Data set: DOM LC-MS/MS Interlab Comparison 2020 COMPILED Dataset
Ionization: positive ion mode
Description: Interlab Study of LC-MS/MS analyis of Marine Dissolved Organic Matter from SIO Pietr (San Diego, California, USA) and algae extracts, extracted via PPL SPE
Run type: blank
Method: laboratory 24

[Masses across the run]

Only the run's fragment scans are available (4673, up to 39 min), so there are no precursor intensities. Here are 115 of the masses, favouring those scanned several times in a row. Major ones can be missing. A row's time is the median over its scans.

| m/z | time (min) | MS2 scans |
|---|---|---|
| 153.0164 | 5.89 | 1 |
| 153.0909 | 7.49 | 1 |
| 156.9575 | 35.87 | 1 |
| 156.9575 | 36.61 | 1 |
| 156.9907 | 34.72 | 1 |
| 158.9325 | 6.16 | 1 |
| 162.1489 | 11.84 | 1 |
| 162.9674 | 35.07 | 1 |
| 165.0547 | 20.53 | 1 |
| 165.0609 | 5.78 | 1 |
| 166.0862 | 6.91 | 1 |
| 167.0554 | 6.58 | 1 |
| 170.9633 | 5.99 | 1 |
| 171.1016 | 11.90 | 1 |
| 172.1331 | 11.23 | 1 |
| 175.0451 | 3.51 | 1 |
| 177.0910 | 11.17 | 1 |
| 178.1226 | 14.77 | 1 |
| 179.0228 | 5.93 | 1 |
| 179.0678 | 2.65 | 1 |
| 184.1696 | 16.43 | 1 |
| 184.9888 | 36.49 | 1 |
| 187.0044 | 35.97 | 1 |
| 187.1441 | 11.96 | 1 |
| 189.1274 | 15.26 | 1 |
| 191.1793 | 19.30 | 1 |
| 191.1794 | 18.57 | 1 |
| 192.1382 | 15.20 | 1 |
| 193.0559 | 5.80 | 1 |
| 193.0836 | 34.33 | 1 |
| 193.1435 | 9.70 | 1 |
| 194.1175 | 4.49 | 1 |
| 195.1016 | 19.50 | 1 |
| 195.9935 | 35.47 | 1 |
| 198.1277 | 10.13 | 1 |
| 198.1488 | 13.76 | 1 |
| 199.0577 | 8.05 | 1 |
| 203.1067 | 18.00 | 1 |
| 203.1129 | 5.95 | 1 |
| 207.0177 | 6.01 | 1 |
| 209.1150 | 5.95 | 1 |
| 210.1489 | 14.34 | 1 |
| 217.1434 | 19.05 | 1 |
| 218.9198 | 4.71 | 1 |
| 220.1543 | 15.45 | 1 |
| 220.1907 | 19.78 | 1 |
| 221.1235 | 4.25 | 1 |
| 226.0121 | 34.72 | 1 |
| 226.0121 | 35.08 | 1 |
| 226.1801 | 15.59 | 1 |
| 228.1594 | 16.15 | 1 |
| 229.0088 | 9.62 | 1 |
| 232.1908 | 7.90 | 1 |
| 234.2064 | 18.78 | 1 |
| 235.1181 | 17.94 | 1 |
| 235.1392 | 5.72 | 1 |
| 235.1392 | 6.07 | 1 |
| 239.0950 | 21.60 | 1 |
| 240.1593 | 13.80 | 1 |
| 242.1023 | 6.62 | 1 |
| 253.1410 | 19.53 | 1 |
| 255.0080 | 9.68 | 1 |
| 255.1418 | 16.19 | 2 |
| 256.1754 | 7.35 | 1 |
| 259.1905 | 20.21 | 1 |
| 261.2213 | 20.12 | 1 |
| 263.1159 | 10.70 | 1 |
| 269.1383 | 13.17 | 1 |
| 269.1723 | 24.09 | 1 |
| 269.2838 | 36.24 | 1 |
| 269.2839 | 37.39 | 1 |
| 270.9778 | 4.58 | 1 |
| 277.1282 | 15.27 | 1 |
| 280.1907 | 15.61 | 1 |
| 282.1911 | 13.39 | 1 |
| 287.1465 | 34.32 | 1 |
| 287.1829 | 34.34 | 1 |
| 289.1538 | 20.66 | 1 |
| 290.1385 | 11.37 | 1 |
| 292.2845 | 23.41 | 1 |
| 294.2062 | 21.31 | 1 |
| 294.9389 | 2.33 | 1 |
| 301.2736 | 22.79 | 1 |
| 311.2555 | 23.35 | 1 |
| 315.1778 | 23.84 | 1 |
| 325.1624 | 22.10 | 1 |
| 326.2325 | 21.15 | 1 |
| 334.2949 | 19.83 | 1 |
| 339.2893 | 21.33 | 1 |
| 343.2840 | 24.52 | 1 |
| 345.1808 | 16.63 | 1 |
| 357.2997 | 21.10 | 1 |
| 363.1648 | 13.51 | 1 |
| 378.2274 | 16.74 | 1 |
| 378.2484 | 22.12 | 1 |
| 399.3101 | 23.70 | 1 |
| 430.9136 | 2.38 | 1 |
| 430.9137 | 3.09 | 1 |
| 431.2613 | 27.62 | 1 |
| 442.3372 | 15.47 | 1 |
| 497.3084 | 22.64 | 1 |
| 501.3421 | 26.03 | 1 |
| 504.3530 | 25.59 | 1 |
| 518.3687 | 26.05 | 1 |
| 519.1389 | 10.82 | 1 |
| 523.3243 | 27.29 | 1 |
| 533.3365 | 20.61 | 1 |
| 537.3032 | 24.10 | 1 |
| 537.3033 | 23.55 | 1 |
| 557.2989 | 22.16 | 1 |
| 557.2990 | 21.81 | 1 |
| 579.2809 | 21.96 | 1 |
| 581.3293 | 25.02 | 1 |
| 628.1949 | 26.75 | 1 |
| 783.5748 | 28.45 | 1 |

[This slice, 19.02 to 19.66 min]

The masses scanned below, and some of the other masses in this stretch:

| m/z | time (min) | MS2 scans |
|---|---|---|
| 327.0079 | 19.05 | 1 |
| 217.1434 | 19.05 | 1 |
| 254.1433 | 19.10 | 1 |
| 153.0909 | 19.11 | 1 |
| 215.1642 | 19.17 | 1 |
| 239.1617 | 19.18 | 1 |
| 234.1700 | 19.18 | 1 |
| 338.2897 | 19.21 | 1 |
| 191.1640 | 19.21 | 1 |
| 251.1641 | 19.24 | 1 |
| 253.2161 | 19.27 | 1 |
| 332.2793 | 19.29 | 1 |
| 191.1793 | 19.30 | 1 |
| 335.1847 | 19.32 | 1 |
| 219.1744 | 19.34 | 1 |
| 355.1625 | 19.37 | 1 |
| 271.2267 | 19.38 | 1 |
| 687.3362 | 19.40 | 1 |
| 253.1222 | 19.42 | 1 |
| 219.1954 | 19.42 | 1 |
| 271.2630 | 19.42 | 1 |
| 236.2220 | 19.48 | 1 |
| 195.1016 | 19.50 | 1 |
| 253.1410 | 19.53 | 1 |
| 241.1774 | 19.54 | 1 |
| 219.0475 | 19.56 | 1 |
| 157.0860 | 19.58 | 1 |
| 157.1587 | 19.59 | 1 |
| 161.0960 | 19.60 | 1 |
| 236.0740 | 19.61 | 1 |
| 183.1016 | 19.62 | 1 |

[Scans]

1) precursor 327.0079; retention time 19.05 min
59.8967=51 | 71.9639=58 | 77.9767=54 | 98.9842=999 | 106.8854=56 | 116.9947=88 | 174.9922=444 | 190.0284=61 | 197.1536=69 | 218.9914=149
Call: Best ion formula, uncertain: C9H19Cl3O4P+.
Chance of each structure for C9H18Cl3O4P [M+H]+: Tris(1-chloro-2-propyl)phosphate, CC(CCl)OP(=O)(OC(C)CCl)OC(C)CCl, p=0.30; Tris(2-chloropropyl) phosphate, CC(Cl)COP(=O)(OCC(C)Cl)OCC(C)Cl, p=0.07; not listed, p=0.63

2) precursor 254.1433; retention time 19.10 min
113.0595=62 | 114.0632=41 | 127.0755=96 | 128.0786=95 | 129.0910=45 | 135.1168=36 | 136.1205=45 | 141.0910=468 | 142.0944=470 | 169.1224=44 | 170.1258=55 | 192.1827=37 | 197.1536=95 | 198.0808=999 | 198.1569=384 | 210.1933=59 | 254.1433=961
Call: [M+H]+ of C11H19N5S, probably Irgarol, CSc1nc(NC2CC2)nc(NC(C)(C)C)n1.

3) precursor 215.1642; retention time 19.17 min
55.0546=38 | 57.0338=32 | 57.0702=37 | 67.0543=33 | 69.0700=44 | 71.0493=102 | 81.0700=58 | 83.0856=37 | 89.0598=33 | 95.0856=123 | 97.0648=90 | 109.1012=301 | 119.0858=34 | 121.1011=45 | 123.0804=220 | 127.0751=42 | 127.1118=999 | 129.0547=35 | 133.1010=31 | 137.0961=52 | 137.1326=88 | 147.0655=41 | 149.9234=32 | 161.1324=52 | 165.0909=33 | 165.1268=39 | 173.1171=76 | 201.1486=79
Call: Ion C12H23O3+, likely [M+H]+ of C12H22O3; structure open.
Peak formulas, by exact mass: 201.1486: C11H21O3+; 173.1171: C9H17O3+; 161.1324: C12H17+; 137.1326: C10H17+; 137.0961: C9H13O+; 127.1118: C8H15O+; 127.0751: C7H11O2+; 121.1011: C9H13+; 109.1012: C8H13+; 97.0648: C6H9O+; 95.0856: C7H11+; 81.0700: C6H9+; 71.0493: C4H7O+; 69.0700: C5H9+

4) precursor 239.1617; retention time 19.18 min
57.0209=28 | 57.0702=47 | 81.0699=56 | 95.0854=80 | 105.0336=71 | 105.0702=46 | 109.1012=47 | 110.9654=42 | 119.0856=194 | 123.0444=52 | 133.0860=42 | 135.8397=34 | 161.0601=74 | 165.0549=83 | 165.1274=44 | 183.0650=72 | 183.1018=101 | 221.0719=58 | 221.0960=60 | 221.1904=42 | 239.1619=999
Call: Ion formula C12H24NaO3+; adduct and structure open. This ion alone may not settle the call.

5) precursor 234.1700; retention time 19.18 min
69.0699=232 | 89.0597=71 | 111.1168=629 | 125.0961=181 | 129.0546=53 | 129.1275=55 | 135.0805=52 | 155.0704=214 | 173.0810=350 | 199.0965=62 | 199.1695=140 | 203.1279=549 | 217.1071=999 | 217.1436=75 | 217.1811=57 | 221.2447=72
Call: Ion C11H24NO4+, likely [M+NH4]+ of C11H20O4; structure open. Much of the strong signal is not assigned to this ion.

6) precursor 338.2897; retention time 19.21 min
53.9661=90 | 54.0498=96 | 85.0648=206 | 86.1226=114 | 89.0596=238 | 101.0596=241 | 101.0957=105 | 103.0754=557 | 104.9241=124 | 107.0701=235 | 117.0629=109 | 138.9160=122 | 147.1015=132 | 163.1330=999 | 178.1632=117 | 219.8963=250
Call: Small ions: 163.1330 C8H19O3+, 107.0701 C4H11O3+, 103.0754 C5H11O2+, 101.0957 C6H13O+, 101.0596 C5H9O2+, 89.0596 C4H9O2+, 85.0648 C5H9O+. Possible markers: 89.0596 (polyethylene glycol unit).

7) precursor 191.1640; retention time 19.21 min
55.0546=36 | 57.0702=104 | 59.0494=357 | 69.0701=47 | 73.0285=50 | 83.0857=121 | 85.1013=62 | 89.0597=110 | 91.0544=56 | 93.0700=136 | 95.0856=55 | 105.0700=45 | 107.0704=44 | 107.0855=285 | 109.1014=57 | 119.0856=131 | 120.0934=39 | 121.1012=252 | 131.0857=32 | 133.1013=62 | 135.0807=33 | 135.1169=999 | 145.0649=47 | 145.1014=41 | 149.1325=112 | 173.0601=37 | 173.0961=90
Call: Ion C10H23O3+, likely [M+H]+ of C10H22O3; structure open.
Peak formulas, by exact mass: 121.1012: C9H13+; 109.1014: C8H13+; 107.0855: C8H11+; 107.0704: C4H11O3+; 95.0856: C7H11+; 93.0700: C7H9+; 89.0597: C4H9O2+; 85.1013: C6H13+; 83.0857: C6H11+; 73.0285: C3H5O2+; 69.0701: C5H9+; 59.0494: C3H7O+; 57.0702: C4H9+

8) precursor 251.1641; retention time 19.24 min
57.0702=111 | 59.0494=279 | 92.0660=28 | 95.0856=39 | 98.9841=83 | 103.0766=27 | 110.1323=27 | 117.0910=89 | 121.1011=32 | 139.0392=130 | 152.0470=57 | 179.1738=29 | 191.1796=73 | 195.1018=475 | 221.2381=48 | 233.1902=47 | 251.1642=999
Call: Ion C15H23O3+, likely [M+H]+ of C15H22O3; structure open.
Peak formulas, by exact mass: 251.1642: C15H23O3+ (precursor); 195.1018: C11H15O3+; 152.0470: C8H8O3+•; 139.0392: C7H7O3+; 121.1011: C9H13+; 117.0910: C6H13O2+; 95.0856: C7H11+; 59.0494: C3H7O+; 57.0702: C4H9+
Chance of each structure for C15H22O3 [M+H]+: 3,5-Di-Tert-Butyl-4-Hydroxybenzoic Acid, CC(C)(C)c1cc(C(=O)O)cc(C(C)(C)C)c1O, p=0.36; not listed, p=0.64

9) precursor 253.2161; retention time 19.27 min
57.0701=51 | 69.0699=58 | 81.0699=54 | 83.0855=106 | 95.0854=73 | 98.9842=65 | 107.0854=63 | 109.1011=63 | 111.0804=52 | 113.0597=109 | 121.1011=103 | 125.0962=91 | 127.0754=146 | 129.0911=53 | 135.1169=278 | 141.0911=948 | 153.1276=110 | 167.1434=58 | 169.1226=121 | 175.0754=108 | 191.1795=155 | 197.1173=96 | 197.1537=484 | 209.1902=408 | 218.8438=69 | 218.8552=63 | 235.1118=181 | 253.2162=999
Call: Ion formula C16H29O2+; adduct and structure open.
Peak formulas, by exact mass: 253.2162: C16H29O2+ (precursor); 209.1902: C14H25O+; 197.1537: C12H21O2+; 191.1795: C14H23+; 169.1226: C10H17O2+; 167.1434: C11H19O+; 153.1276: C10H17O+; 141.0911: C8H13O2+; 135.1169: C10H15+; 129.0911: C7H13O2+; 127.0754: C7H11O2+; 125.0962: C8H13O+; 121.1011: C9H13+; 113.0597: C6H9O2+; 111.0804: C7H11O+; 109.1011: C8H13+; 107.0854: C8H11+; 95.0854: C7H11+; 83.0855: C6H11+; 81.0699: C6H9+; 69.0699: C5H9+; 57.0701: C4H9+

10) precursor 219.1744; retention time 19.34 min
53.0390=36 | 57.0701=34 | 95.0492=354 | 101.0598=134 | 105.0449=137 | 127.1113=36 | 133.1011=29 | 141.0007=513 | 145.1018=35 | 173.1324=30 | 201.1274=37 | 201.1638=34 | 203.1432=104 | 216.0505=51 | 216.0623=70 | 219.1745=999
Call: Best ion formula, uncertain: C15H23O+.

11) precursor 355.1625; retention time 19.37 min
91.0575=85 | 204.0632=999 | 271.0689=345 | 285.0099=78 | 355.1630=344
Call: [M+Na]+ of C18H24N2O4: Isoxaben, CCC(C)(CC)c1cc(NC(=O)c2c(OC)cccc2OC)on1.
Peak formulas, by exact mass: 355.1630: C18H24N2NaO4+ (precursor); 271.0689: C12H12N2NaO4+; 204.0632: C9H11NNaO3+
Chance of each structure for C18H24N2O4 [M+Na]+: Isoxaben, CCC(C)(CC)c1cc(NC(=O)c2c(OC)cccc2OC)on1, p=0.92; not listed, p=0.08

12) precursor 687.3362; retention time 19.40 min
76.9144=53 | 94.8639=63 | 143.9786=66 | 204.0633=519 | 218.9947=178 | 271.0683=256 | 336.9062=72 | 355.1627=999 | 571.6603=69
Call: Comes out with scan 11, and the two masses fit one molecule, C18H24N2O4, as [M+Na]+ there and [2M+Na]+ here. The ion is then C36H48N4NaO8+.
Peak formulas, by exact mass: 355.1627: C18H24N2NaO4+; 204.0633: C9H11NNaO3+

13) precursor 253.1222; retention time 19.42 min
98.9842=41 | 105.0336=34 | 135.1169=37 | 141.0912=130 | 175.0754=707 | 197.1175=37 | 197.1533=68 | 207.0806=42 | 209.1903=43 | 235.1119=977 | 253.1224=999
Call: Ion C17H17O2+, likely [M+H]+ of C17H16O2; structure open.
Peak formulas, by exact mass: 253.1224: C17H17O2+ (precursor); 235.1119: C17H15O+; 207.0806: C15H11O+; 175.0754: C11H11O2+

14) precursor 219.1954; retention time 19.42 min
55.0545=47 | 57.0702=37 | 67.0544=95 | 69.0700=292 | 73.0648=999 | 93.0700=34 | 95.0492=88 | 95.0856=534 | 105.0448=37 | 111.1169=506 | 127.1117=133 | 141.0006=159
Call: Ion C12H27O3+, likely [M+H]+ of C12H26O3; structure open.
Peak formulas, by exact mass: 111.1169: C8H15+; 95.0856: C7H11+; 73.0648: C4H9O+; 69.0700: C5H9+; 67.0544: C5H7+; 55.0545: C4H7+
Chance of each structure for C12H26O3 [M+H]+: 8,8-Dimethoxy-2,6-dimethyl-2-octanol, COC(CC(C)CCCC(C)(C)O)OC, p=0.14; not listed, p=0.86

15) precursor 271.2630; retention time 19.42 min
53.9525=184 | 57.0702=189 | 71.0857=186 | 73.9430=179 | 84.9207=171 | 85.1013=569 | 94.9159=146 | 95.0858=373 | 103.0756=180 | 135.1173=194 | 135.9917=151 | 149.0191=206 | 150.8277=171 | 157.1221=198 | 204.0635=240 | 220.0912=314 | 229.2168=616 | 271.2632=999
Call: Ion C17H35O2+, likely [M+H]+ of C17H34O2; structure open.
Peak formulas, by exact mass: 271.2632: C17H35O2+ (precursor); 229.2168: C14H29O2+; 157.1221: C9H17O2+; 135.1173: C10H15+; 103.0756: C5H11O2+; 95.0858: C7H11+; 85.1013: C6H13+; 71.0857: C5H11+; 57.0702: C4H9+
Chance of each structure for C17H34O2 [M+H]+: Isopropyl myristate, CCCCCCCCCCCCCC(=O)OC(C)C, p=0.36; Propyl tetradecanoate, CCCCCCCCCCCCCC(=O)OCCC, p=0.05; not listed, p=0.59

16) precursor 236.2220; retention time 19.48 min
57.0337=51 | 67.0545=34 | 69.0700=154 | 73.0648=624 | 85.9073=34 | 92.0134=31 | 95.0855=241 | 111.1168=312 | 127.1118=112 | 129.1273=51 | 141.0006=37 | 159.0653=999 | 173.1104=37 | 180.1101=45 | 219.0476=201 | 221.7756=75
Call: Elutes with scan 14, and the two masses fit one molecule, C12H26O3, as [M+H]+ there and [M+NH4]+ here. That would make the ion C12H30NO3+.
Peak formulas, by exact mass: 129.1273: C8H17O+; 127.1118: C8H15O+; 111.1168: C8H15+; 95.0855: C7H11+; 73.0648: C4H9O+; 69.0700: C5H9+; 57.0337: C3H5O+

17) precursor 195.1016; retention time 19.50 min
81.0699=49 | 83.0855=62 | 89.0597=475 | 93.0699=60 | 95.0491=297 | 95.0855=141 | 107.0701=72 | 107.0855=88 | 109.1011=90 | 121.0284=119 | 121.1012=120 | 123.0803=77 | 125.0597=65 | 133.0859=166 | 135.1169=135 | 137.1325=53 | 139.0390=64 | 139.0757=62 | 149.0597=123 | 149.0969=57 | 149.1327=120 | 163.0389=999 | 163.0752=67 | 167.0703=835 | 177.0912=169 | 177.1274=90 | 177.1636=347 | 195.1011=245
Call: Ion C11H15O3+, likely [M+H]+ of C11H14O3; structure open.
Peak formulas, by exact mass: 195.1011: C11H15O3+ (precursor); 177.0912: C11H13O2+; 167.0703: C9H11O3+; 163.0752: C10H11O2+; 149.0969: C10H13O+; 149.0597: C9H9O2+; 139.0757: C8H11O2+; 139.0390: C7H7O3+; 125.0597: C7H9O2+; 123.0803: C8H11O+; 121.1012: C9H13+; 121.0284: C7H5O2+; 109.1011: C8H13+; 107.0855: C8H11+; 107.0701: C4H11O3+; 95.0855: C7H11+; 95.0491: C6H7O+; 93.0699: C7H9+; 83.0855: C6H11+; 81.0699: C6H9+

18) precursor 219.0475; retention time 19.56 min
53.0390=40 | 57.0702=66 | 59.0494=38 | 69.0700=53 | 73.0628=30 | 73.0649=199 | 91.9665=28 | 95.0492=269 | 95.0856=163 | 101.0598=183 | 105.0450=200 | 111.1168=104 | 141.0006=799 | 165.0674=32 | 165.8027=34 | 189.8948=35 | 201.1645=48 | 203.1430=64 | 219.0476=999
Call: Ion formula C12H11O2S+; adduct and structure open.
Peak formulas, by exact mass: 219.0476: C12H11O2S+ (precursor); 141.0006: C6H5O2S+; 95.0492: C6H7O+; 53.0390: C4H5+

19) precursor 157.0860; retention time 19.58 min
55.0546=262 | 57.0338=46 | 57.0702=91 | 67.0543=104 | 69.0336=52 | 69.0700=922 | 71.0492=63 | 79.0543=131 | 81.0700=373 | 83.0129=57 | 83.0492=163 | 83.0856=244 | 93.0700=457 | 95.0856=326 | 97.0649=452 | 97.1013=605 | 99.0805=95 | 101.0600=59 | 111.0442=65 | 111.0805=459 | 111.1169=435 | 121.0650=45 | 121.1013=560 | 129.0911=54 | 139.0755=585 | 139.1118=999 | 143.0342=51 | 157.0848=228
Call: Ion C8H13O3+, likely [M+H]+ of C8H12O3; structure open.
Peak formulas, by exact mass: 157.0848: C8H13O3+ (precursor); 139.0755: C8H11O2+; 129.0911: C7H13O2+; 121.0650: C8H9O+; 111.0805: C7H11O+; 111.0442: C6H7O2+; 101.0600: C5H9O2+; 99.0805: C6H11O+; 97.0649: C6H9O+; 95.0856: C7H11+; 93.0700: C7H9+; 83.0856: C6H11+; 83.0492: C5H7O+; 83.0129: C4H3O2+; 81.0700: C6H9+; 79.0543: C6H7+; 71.0492: C4H7O+; 69.0700: C5H9+; 69.0336: C4H5O+; 67.0543: C5H7+; 57.0702: C4H9+; 57.0338: C3H5O+; 55.0546: C4H7+

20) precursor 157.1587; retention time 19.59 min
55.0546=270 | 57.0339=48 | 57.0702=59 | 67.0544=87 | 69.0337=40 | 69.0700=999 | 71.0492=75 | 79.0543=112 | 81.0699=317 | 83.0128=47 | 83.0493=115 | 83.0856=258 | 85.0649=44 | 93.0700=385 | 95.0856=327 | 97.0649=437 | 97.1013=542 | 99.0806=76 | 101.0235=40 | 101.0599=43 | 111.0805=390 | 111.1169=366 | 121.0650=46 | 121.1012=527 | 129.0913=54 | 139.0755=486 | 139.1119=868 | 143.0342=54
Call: Ion C10H21O+, likely [M+H]+ of C10H20O; structure open.

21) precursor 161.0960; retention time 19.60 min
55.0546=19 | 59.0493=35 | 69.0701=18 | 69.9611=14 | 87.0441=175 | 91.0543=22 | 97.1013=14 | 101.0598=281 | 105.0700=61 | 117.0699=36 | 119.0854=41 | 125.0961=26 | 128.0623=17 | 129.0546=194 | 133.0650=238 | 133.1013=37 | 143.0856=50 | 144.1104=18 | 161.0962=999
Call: Ion formula C11H13O+; adduct and structure open.

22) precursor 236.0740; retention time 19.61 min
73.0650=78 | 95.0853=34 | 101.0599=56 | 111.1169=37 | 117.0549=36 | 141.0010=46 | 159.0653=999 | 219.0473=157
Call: Ion formula C12H14NO2S+; adduct and structure open. This ion alone may not settle the call. Much of the strong signal is not assigned to this ion.

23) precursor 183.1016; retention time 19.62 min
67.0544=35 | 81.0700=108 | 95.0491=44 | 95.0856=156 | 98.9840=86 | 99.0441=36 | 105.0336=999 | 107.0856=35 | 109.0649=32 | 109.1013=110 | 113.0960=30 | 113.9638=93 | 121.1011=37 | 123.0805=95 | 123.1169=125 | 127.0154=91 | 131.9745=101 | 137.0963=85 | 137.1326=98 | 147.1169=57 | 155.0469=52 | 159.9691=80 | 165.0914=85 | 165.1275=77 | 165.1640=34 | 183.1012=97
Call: Ion C10H15O3+, likely [M+H]+ of C10H14O3; structure open.
Peak formulas, by exact mass: 183.1012: C10H15O3+ (precursor); 165.0914: C10H13O2+; 137.0963: C9H13O+; 123.0805: C8H11O+; 109.1013: C8H13+; 105.0336: C7H5O+; 95.0856: C7H11+; 95.0491: C6H7O+; 81.0700: C6H9+

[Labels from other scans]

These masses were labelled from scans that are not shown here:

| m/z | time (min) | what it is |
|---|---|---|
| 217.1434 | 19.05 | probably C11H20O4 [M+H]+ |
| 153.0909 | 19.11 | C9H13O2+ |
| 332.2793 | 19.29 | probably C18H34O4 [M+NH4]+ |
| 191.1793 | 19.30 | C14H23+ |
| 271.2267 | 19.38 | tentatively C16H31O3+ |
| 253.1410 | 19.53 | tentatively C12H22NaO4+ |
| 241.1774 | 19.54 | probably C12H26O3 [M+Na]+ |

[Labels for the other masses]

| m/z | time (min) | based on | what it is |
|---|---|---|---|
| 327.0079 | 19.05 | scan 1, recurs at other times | tentatively C9H19Cl3O4P+ (perhaps background, or a peak's tail) |
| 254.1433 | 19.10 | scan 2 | likely Irgarol, C11H19N5S [M+H]+ |
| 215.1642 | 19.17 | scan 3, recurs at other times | probably C12H22O3 [M+H]+ (perhaps background, or a peak's tail) |
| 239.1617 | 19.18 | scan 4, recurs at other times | probably C12H24NaO3+ (perhaps background, or a peak's tail) |
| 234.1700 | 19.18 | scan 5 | probably C11H20O4 [M+NH4]+ (the spectrum may be mixed) |
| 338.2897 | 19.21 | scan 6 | unknown |
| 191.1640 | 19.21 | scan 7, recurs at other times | probably C10H22O3 [M+H]+ (perhaps background, or a peak's tail) |
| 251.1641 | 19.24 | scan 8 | probably C15H22O3 [M+H]+ |
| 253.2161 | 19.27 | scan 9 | C16H29O2+ |
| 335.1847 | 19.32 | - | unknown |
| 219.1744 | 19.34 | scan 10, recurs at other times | tentatively C15H23O+ (perhaps background, or a peak's tail) |
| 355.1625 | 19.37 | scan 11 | Isoxaben, C18H24N2O4 [M+Na]+ |
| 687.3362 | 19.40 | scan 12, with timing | probably [2M+Na]+ of the molecule that gives 355.1625 (Isoxaben) |
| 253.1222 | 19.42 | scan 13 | probably C17H16O2 [M+H]+ |
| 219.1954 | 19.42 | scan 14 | probably C12H26O3 [M+H]+ |
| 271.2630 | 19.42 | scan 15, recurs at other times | probably C17H34O2 [M+H]+ (perhaps background, or a peak's tail) |
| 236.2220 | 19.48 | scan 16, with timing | probably [M+NH4]+ of the molecule that gives 219.1954 (C12H26O3) |
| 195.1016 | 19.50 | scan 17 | probably C11H14O3 [M+H]+ |
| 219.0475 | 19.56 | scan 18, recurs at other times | C12H11O2S+ (perhaps background, or a peak's tail) |
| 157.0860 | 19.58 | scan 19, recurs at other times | probably C8H12O3 [M+H]+ (perhaps background, or a peak's tail) |
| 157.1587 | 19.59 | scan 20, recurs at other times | probably C10H20O [M+H]+ (perhaps background, or a peak's tail) |
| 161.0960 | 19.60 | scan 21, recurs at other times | probably C11H13O+ (perhaps background, or a peak's tail) |
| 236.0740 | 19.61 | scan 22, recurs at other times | probably C12H14NO2S+ (the spectrum may be mixed) (perhaps background, or a peak's tail) |
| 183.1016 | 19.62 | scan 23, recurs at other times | probably C10H14O3 [M+H]+ (perhaps background, or a peak's tail) |

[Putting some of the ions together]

- At 19.37 min, 2 masses probably come from one molecule, Isoxaben (C18H24N2O4): 355.1625 [M+Na]+ and 687.3362 [2M+Na]+.
- At 19.42 min, 2 masses probably come from one molecule, C12H26O3: 219.1954 [M+H]+ and 236.2220 [M+NH4]+.